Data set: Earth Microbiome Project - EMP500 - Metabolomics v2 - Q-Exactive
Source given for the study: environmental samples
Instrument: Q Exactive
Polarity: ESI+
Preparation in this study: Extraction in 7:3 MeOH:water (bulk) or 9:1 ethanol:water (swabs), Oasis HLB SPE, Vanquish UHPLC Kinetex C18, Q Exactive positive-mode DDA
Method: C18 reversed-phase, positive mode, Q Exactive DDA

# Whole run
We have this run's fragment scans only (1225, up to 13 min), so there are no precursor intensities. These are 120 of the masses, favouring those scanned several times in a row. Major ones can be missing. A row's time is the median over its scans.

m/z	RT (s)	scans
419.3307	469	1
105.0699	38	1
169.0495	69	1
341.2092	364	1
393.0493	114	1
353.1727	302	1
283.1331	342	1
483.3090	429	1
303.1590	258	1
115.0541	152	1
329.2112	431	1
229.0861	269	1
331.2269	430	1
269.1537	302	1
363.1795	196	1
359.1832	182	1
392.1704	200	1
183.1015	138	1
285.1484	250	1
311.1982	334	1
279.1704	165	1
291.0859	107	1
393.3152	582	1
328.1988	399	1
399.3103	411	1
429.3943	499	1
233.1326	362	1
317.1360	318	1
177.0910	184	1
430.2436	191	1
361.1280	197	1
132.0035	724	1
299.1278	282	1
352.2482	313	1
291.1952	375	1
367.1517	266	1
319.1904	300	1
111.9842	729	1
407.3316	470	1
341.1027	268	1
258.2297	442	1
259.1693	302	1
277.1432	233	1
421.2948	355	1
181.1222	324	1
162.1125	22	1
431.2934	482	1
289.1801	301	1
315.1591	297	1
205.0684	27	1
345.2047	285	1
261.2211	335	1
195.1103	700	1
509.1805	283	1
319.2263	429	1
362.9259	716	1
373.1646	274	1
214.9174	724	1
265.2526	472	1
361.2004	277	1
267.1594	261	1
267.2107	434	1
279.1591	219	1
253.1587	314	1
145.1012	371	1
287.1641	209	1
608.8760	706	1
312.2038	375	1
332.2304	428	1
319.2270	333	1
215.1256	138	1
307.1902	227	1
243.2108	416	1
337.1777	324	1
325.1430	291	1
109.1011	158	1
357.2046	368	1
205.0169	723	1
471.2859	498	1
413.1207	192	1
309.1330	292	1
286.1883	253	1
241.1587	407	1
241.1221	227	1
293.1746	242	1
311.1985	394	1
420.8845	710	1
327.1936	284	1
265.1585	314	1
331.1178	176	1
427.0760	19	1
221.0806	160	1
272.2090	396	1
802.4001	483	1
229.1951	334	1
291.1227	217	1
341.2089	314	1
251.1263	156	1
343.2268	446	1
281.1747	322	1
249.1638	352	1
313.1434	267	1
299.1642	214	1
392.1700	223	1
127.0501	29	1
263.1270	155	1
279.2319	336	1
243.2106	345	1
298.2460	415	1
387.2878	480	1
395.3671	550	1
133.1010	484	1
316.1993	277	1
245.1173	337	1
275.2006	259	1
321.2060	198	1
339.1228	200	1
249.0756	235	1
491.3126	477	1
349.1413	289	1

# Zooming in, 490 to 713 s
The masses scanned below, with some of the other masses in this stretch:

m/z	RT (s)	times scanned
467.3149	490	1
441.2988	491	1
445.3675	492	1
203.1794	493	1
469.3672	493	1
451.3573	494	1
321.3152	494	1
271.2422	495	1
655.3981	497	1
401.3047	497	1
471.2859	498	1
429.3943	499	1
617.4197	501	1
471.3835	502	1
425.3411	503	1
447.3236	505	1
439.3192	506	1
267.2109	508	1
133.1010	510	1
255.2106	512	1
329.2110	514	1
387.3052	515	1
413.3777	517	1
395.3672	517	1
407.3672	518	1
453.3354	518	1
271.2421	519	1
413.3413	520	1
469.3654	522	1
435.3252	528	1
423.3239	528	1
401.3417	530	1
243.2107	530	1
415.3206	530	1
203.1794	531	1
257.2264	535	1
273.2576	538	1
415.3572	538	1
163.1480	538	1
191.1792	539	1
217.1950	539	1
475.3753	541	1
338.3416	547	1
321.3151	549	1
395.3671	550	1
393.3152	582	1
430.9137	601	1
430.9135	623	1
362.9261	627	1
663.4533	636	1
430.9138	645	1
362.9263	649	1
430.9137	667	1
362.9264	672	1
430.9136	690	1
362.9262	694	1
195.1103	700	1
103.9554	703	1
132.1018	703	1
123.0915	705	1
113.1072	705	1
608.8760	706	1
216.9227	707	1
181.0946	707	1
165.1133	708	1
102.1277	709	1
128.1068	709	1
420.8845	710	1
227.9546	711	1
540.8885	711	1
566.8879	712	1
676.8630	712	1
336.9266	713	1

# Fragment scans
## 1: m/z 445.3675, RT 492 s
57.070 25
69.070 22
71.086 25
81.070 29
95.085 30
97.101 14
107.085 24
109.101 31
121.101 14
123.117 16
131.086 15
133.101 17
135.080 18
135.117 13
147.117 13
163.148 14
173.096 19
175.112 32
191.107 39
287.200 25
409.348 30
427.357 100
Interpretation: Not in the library, but it fragments like Ergosterol peroxide (CC(C)C(C)C=CC(C)C1CCC2C1(C)CCC1C23C=CC2(CC(O)CCC12C)OO3) offset by +16.0313 = +CH4. (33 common, 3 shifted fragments) So [M+H]+ of C29H48O3. The scaffold is a hypothesis.
Assigned peaks: 427.357 = C29H47O2+; 191.107 = C12H15O2+; 175.112 = C12H15O+; 173.096 = C12H13O+; 163.148 = C12H19+; 135.117 = C10H15+; 135.080 = C9H11O+; 123.117 = C9H15+; 109.101 = C8H13+; 107.085 = C8H11+; 97.101 = C7H13+; 95.085 = C7H11+; 81.070 = C6H9+; 71.086 = C5H11+; 69.070 = C5H9+; 57.070 = C4H9+

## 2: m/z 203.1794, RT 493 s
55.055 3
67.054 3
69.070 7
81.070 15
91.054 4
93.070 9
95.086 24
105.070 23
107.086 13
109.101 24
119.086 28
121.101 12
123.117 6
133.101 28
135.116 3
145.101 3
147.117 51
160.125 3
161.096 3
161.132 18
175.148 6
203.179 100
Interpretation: Composition C15H23+; not identified further.
Assigned peaks: 203.179 = C15H23+ precursor; 175.148 = C13H19+; 161.132 = C12H17+; 135.116 = C10H15+; 123.117 = C9H15+; 119.086 = C9H11+; 109.101 = C8H13+; 107.086 = C8H11+; 105.070 = C8H9+; 95.086 = C7H11+; 93.070 = C7H9+; 91.054 = C7H7+; 81.070 = C6H9+; 69.070 = C5H9+; 67.054 = C5H7+; 55.055 = C4H7+

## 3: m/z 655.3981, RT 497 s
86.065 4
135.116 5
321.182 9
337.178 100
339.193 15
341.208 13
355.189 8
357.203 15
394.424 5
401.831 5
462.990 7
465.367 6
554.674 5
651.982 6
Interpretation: Likely formula C40H56O6 ([M+Na]+, ion C40H56NaO6+).
Structure candidates for C40H56O6 [M+Na]+, most likely first: 0.14 Persianone, CC1=C(CCc2ccoc2)C2(C)CCCC(C)(C)C2C(=O)C1OC1C(=O)C2C(C)(C)CCCC2(C)C(O)(CCc2ccoc2)C1C; 0.13 CC(C)c1cc2c(c3c1OC1C4=C(CC5(O)CCCC(C)(C)C5CC4)C(=O)C(=O)C1(C(C)C)O3)CC1(O)CCCC(C)(C)C1CC2; 0.06 CC(C)c1cc2c(c3c1OC1(C(C)C)C(=O)C(=O)C4=C(CCC5C(C)(C)CCCC5(O)C4)C1O3)CC1(O)CCCC(C)(C)C1CC2; 0.03 C=C1CCC2C(C)(C)C=CCC2(C)C1CC=C1C(=O)OC(OC(=O)CC(C=O)=CCC2C(=C)CCC3C(C)(C)CCCC23C)C1O (in silico); 0.64 not listed
Assigned peaks: 357.203 = C20H30NaO4+; 355.189 = C20H28NaO4+; 341.208 = C20H30NaO3+; 339.193 = C20H28NaO3+; 337.178 = C20H26NaO3+; 321.182 = C20H26NaO2+; 135.116 = C10H15+

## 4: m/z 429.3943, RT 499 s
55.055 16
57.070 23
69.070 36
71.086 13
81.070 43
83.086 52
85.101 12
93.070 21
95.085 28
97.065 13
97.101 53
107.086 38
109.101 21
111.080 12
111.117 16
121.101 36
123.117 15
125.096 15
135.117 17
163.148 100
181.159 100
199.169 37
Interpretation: Likely formula C26H52O4 ([M+H]+, ion C26H53O4+). Likely class: Fatty Acyls.
Assigned peaks: 199.169 = C12H23O2+; 181.159 = C12H21O+; 163.148 = C12H19+; 135.117 = C10H15+; 125.096 = C8H13O+; 123.117 = C9H15+; 111.117 = C8H15+; 111.080 = C7H11O+; 109.101 = C8H13+; 107.086 = C8H11+; 97.101 = C7H13+; 97.065 = C6H9O+; 95.085 = C7H11+; 93.070 = C7H9+; 85.101 = C6H13+; 83.086 = C6H11+; 81.070 = C6H9+; 71.086 = C5H11+; 69.070 = C5H9+; 57.070 = C4H9+; 55.055 = C4H7+

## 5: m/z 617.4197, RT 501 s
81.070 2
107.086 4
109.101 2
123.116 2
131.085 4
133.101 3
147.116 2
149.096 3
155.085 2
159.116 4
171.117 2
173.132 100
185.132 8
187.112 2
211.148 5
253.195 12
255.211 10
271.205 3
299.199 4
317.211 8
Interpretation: Tentative composition C40H57O5+.
Assigned peaks: 317.211 = C20H29O3+; 255.211 = C19H27+; 253.195 = C19H25+; 211.148 = C16H19+; 185.132 = C14H17+; 173.132 = C13H17+

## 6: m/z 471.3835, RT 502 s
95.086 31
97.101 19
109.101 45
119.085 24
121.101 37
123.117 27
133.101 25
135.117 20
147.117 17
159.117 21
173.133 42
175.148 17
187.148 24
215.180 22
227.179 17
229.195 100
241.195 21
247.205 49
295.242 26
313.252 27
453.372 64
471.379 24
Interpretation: Likely formula C31H50O3 ([M+H]+, ion C31H51O3+). Likely class: Prenol lipids.
Structure candidates for C31H50O3 [M+H]+, most likely first: 0.31 Eburicoic acid, C=C(CCC(C(=O)O)C1CCC2(C)C3=C(CCC12C)C1(C)CCC(O)C(C)(C)C1CC3)C(C)C; 0.15 COC(=O)C(CCC=C(C)C)C1CCC2(C)C3=C(CCC12C)C1(C)CCC(O)C(C)(C)C1CC3; 0.05 C=C(CCC(OC=O)C1CCC2(C)C3=C(CCC12C)C1(C)CCC(O)C(C)(C)C1CC3)C(C)C; 0.49 not listed
Assigned peaks: 471.379 = C31H51O3+ precursor; 453.372 = C31H49O2+; 313.252 = C22H33O+; 295.242 = C22H31+; 247.205 = C17H27O+; 241.195 = C18H25+; 229.195 = C17H25+; 227.179 = C17H23+; 215.180 = C16H23+; 187.148 = C14H19+; 175.148 = C13H19+; 173.133 = C13H17+; 135.117 = C10H15+; 123.117 = C9H15+; 119.085 = C9H11+; 109.101 = C8H13+; 97.101 = C7H13+; 95.086 = C7H11+

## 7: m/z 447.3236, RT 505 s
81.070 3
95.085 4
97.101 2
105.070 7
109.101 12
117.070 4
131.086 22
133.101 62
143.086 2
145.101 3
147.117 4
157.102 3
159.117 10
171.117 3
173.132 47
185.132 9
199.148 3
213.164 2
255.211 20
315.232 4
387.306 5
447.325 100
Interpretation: Composition C29H44NaO2+; not identified further. Another ion of the same compound would help confirm this.
Assigned peaks: 447.325 = C29H44NaO2+ precursor; 315.232 = C21H31O2+; 255.211 = C19H27+; 199.148 = C15H19+; 185.132 = C14H17+; 173.132 = C13H17+; 171.117 = C13H15+; 157.102 = C12H13+; 117.070 = C9H9+; 109.101 = C8H13+; 105.070 = C8H9+; 95.085 = C7H11+; 81.070 = C6H9+

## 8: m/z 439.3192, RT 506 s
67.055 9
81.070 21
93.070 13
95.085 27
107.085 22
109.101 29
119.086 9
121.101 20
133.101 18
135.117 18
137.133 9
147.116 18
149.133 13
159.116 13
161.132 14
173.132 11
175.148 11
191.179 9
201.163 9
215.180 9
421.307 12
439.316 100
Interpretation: Tentative composition C27H44NaO3+.
Assigned peaks: 439.316 = C27H44NaO3+ precursor; 421.307 = C27H42NaO2+; 215.180 = C16H23+; 201.163 = C15H21+; 191.179 = C14H23+; 175.148 = C13H19+; 173.132 = C13H17+; 161.132 = C12H17+; 149.133 = C11H17+; 137.133 = C10H17+; 135.117 = C10H15+; 119.086 = C9H11+; 109.101 = C8H13+; 107.085 = C8H11+; 95.085 = C7H11+; 93.070 = C7H9+; 81.070 = C6H9+; 67.055 = C5H7+

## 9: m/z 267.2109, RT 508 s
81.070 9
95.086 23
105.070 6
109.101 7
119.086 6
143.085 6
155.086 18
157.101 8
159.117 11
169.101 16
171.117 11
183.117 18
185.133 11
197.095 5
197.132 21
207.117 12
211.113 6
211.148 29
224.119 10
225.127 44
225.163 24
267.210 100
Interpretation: Composition C20H27+; not identified further.
Assigned peaks: 267.210 = C20H27+ precursor; 225.163 = C17H21+; 211.148 = C16H19+; 197.132 = C15H17+; 185.133 = C14H17+; 183.117 = C14H15+; 171.117 = C13H15+; 169.101 = C13H13+; 157.101 = C12H13+; 155.086 = C12H11+; 143.085 = C11H11+; 119.086 = C9H11+; 109.101 = C8H13+; 105.070 = C8H9+; 95.086 = C7H11+; 81.070 = C6H9+

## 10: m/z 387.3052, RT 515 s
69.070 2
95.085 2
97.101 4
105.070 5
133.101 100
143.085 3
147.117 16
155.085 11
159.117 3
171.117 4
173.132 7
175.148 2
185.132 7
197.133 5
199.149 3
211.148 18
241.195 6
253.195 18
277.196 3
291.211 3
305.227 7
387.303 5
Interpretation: Tentative composition C29H39+.
Assigned peaks: 387.303 = C29H39+ precursor; 305.227 = C23H29+; 253.195 = C19H25+; 241.195 = C18H25+; 211.148 = C16H19+; 197.133 = C15H17+; 185.132 = C14H17+; 173.132 = C13H17+; 171.117 = C13H15+; 155.085 = C12H11+; 105.070 = C8H9+; 97.101 = C7H13+

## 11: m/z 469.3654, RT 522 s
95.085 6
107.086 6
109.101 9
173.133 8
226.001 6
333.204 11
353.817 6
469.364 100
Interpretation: Tentative composition C29H50NaO3+.
Structure candidates for C29H50O3 [M+Na]+, most likely first: 0.49 Tocopherylquinone, CC1=C(C)C(=O)C(CCC(C)(O)CCCC(C)CCCC(C)CCCC(C)C)=C(C)C1=O; 0.51 not listed
Assigned peaks: 469.364 = C29H50NaO3+ precursor; 173.133 = C13H17+; 109.101 = C8H13+; 107.086 = C8H11+; 95.085 = C7H11+

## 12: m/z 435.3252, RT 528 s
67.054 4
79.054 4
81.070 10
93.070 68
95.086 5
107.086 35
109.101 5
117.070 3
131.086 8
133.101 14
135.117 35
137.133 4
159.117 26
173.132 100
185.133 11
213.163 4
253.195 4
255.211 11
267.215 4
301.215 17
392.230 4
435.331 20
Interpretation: Likely formula C30H42O2 ([M+H]+, ion C30H43O2+). Likely class: Prenol lipids.
Structure candidates, most likely first: 0.15 CC(C)c1ccc2c(c1)CCC1C(C)(C(=O)OCC3=CCC4CC3C4(C)C)CCCC21C as [M+H]+ (in silico); 0.05 C=C1CC23CCC4C(C)(C(=O)OC5C=C(C)C(O)CC5C(C)C)CCCC4(C)C2=CCC1C3 as [M+H-H2O]+; 0.80 not listed
Assigned peaks: 301.215 = C20H29O2+; 255.211 = C19H27+; 253.195 = C19H25+; 185.133 = C14H17+; 173.132 = C13H17+; 135.117 = C10H15+; 109.101 = C8H13+; 107.086 = C8H11+; 95.086 = C7H11+; 93.070 = C7H9+; 81.070 = C6H9+

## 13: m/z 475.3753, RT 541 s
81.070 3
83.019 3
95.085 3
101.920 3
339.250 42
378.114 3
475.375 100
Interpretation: Fragments with one fitting formula: 95.085 C7H11+, 81.070 C6H9+.

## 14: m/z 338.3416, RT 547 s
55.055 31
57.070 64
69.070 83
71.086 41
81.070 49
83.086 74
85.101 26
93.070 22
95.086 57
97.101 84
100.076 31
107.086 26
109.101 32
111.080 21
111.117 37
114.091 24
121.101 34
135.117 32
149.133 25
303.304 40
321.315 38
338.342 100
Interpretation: Likely formula C22H43NO ([M+H]+, ion C22H44NO+). Likely class: Fatty Acyls.
Assigned peaks: 338.342 = C22H44NO+ precursor; 321.315 = C22H41O+; 303.304 = C22H39+; 149.133 = C11H17+; 135.117 = C10H15+; 114.091 = C6H12NO+; 111.117 = C8H15+; 111.080 = C7H11O+; 109.101 = C8H13+; 107.086 = C8H11+; 100.076 = C5H10NO+; 97.101 = C7H13+; 95.086 = C7H11+; 93.070 = C7H9+; 85.101 = C6H13+; 83.086 = C6H11+; 81.070 = C6H9+; 71.086 = C5H11+; 69.070 = C5H9+; 57.070 = C4H9+; 55.055 = C4H7+

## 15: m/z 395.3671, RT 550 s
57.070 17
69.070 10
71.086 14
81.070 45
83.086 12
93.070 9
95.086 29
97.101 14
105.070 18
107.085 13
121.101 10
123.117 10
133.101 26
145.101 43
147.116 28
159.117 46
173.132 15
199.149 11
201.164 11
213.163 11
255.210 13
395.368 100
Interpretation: Likely formula C29H50O2 ([M+H-2H2O]+, ion C29H47+). Likely class: Steroids and steroid derivatives.
Assigned peaks: 395.368 = C29H47+ precursor; 255.210 = C19H27+; 213.163 = C16H21+; 201.164 = C15H21+; 199.149 = C15H19+; 173.132 = C13H17+; 123.117 = C9H15+; 107.085 = C8H11+; 105.070 = C8H9+; 97.101 = C7H13+; 95.086 = C7H11+; 93.070 = C7H9+; 83.086 = C6H11+; 81.070 = C6H9+; 71.086 = C5H11+; 69.070 = C5H9+; 57.070 = C4H9+

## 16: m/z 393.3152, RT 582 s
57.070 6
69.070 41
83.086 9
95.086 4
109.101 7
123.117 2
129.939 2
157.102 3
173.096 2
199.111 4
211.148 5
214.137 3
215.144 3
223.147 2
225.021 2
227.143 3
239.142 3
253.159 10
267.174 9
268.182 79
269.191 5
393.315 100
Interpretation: Likely formula C28H40O ([M+H]+, ion C28H41O+). Likely class: Steroids and steroid derivatives.
Structure candidates for C28H40O [M+H]+, most likely first: 0.10 CC(C)C(C)C=CC(C)C1CC=C2C3=C(CCC21C)C1(C)CCC(=O)C=C1CC3 (in silico); 0.90 not listed
Assigned peaks: 393.315 = C28H41O+ precursor; 269.191 = C19H25O+; 268.182 = C19H24O+•; 267.174 = C19H23O+; 253.159 = C18H21O+; 211.148 = C16H19+; 199.111 = C14H15O+; 109.101 = C8H13+; 95.086 = C7H11+; 83.086 = C6H11+; 69.070 = C5H9+; 57.070 = C4H9+

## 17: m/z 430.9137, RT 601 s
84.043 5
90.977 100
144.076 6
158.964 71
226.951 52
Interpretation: Reads as salt cluster ion.

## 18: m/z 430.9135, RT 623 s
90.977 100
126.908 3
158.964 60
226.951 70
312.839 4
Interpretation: Reads as salt cluster ion.

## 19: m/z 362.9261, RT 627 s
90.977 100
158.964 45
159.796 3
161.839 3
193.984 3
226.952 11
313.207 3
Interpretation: Reads as salt cluster ion.

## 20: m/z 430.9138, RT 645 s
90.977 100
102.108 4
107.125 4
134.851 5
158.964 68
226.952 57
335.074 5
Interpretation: Reads as salt cluster ion.

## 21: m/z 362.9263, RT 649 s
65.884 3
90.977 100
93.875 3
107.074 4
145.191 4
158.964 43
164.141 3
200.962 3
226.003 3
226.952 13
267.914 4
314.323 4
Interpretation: Reads as salt cluster ion.

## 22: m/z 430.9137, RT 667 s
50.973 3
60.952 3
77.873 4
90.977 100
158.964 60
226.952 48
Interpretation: Reads as salt cluster ion.

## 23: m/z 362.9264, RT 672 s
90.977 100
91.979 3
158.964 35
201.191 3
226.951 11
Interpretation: Reads as salt cluster ion.

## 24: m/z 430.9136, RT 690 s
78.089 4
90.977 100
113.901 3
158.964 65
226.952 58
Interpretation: Reads as salt cluster ion.

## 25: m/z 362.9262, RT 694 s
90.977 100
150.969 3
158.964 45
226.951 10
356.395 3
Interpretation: Reads as salt cluster ion.

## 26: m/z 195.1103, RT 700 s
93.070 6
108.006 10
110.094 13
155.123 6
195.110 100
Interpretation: Likely formula C8H16N2O2 ([M+Na]+, ion C8H16N2NaO2+). Likely class: Carboxylic acids and derivatives.
Assigned peaks: 195.110 = C8H16N2NaO2+ precursor; 110.094 = C5H13NNa+; 108.006 = C3H3NNaO2+; 93.070 = C7H9+

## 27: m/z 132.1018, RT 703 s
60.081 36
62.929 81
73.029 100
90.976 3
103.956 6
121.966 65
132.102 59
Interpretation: Likely formula C6H14NO2 ([M]+, ion C6H14NO2+).

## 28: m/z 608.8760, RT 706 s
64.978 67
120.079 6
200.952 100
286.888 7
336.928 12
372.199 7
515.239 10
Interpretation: Reads as inorganic or metal-containing ion.

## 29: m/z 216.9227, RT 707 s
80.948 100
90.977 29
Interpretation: Probably not a sample metabolite as such: salt cluster ion, C2O2ClF3Na3+. A better scan would help confirm this.

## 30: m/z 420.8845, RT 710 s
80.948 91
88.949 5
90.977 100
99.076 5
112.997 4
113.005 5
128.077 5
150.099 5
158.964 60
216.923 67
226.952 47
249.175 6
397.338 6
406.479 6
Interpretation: Reads as inorganic or metal-containing ion.

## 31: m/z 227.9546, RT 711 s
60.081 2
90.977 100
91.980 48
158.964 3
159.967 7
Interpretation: Reads as inorganic or metal-containing ion.

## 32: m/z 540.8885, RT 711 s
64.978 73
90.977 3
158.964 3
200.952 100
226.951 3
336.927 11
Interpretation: Reads as inorganic or metal-containing ion.

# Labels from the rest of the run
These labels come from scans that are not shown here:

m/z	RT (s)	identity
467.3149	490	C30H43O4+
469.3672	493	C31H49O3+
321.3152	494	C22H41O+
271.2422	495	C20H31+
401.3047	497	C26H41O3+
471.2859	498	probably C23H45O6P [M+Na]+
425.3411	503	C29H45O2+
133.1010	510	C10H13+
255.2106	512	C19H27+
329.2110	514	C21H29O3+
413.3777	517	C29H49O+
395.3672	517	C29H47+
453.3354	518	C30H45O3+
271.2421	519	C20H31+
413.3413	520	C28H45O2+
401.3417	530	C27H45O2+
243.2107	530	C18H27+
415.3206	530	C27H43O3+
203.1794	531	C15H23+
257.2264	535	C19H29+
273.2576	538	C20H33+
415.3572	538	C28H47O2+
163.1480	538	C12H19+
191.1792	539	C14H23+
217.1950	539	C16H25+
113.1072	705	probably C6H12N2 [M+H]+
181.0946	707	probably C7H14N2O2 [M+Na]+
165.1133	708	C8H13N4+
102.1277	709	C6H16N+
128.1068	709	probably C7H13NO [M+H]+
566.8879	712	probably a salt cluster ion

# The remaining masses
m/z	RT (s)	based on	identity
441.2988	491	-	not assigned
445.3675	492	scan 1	probably C29H48O3 [M+H]+
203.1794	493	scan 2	C15H23+
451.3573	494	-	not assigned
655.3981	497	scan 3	probably C40H56O6 [M+Na]+
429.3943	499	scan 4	probably C26H52O4 [M+H]+
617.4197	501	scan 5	tentatively C40H57O5+
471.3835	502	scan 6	probably C31H50O3 [M+H]+
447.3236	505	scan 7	probably C29H44NaO2+
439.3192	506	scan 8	tentatively C27H44NaO3+
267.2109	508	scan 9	C20H27+
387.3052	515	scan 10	tentatively C29H39+
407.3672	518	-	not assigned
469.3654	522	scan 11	tentatively C29H50NaO3+
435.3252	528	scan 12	probably C30H42O2 [M+H]+
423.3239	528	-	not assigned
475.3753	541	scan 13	not assigned
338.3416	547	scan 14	probably C22H43NO [M+H]+
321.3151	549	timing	probably [M+H-NH3]+ of the molecule that gives 338.3416 (C22H43NO)
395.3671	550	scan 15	probably C29H50O2 [M+H-2H2O]+
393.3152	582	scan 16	probably C28H40O [M+H]+
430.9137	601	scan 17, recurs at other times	probably a salt cluster ion (perhaps background, or a peak's tail)
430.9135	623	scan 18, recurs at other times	probably a salt cluster ion (perhaps background, or a peak's tail)
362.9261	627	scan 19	probably a salt cluster ion
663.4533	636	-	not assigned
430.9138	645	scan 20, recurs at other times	probably a salt cluster ion (perhaps background, or a peak's tail)
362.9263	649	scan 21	probably a salt cluster ion
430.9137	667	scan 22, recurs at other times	probably a salt cluster ion (perhaps background, or a peak's tail)
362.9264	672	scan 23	probably a salt cluster ion
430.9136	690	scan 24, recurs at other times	probably a salt cluster ion (perhaps background, or a peak's tail)
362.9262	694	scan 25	probably a salt cluster ion
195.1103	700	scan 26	probably C8H16N2O2 [M+Na]+
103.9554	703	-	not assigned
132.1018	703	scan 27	probably C6H14NO2 [M]+
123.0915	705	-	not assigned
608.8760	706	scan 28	probably an inorganic or metal-containing ion
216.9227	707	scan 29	probably a salt cluster ion
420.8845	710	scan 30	probably an inorganic or metal-containing ion
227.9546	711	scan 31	probably an inorganic or metal-containing ion
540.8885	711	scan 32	probably an inorganic or metal-containing ion
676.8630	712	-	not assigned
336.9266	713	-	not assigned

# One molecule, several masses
- At 547 s, 2 masses probably come from one molecule, C22H43NO: 338.3416 [M+H]+ and 321.3151 [M+H-NH3]+.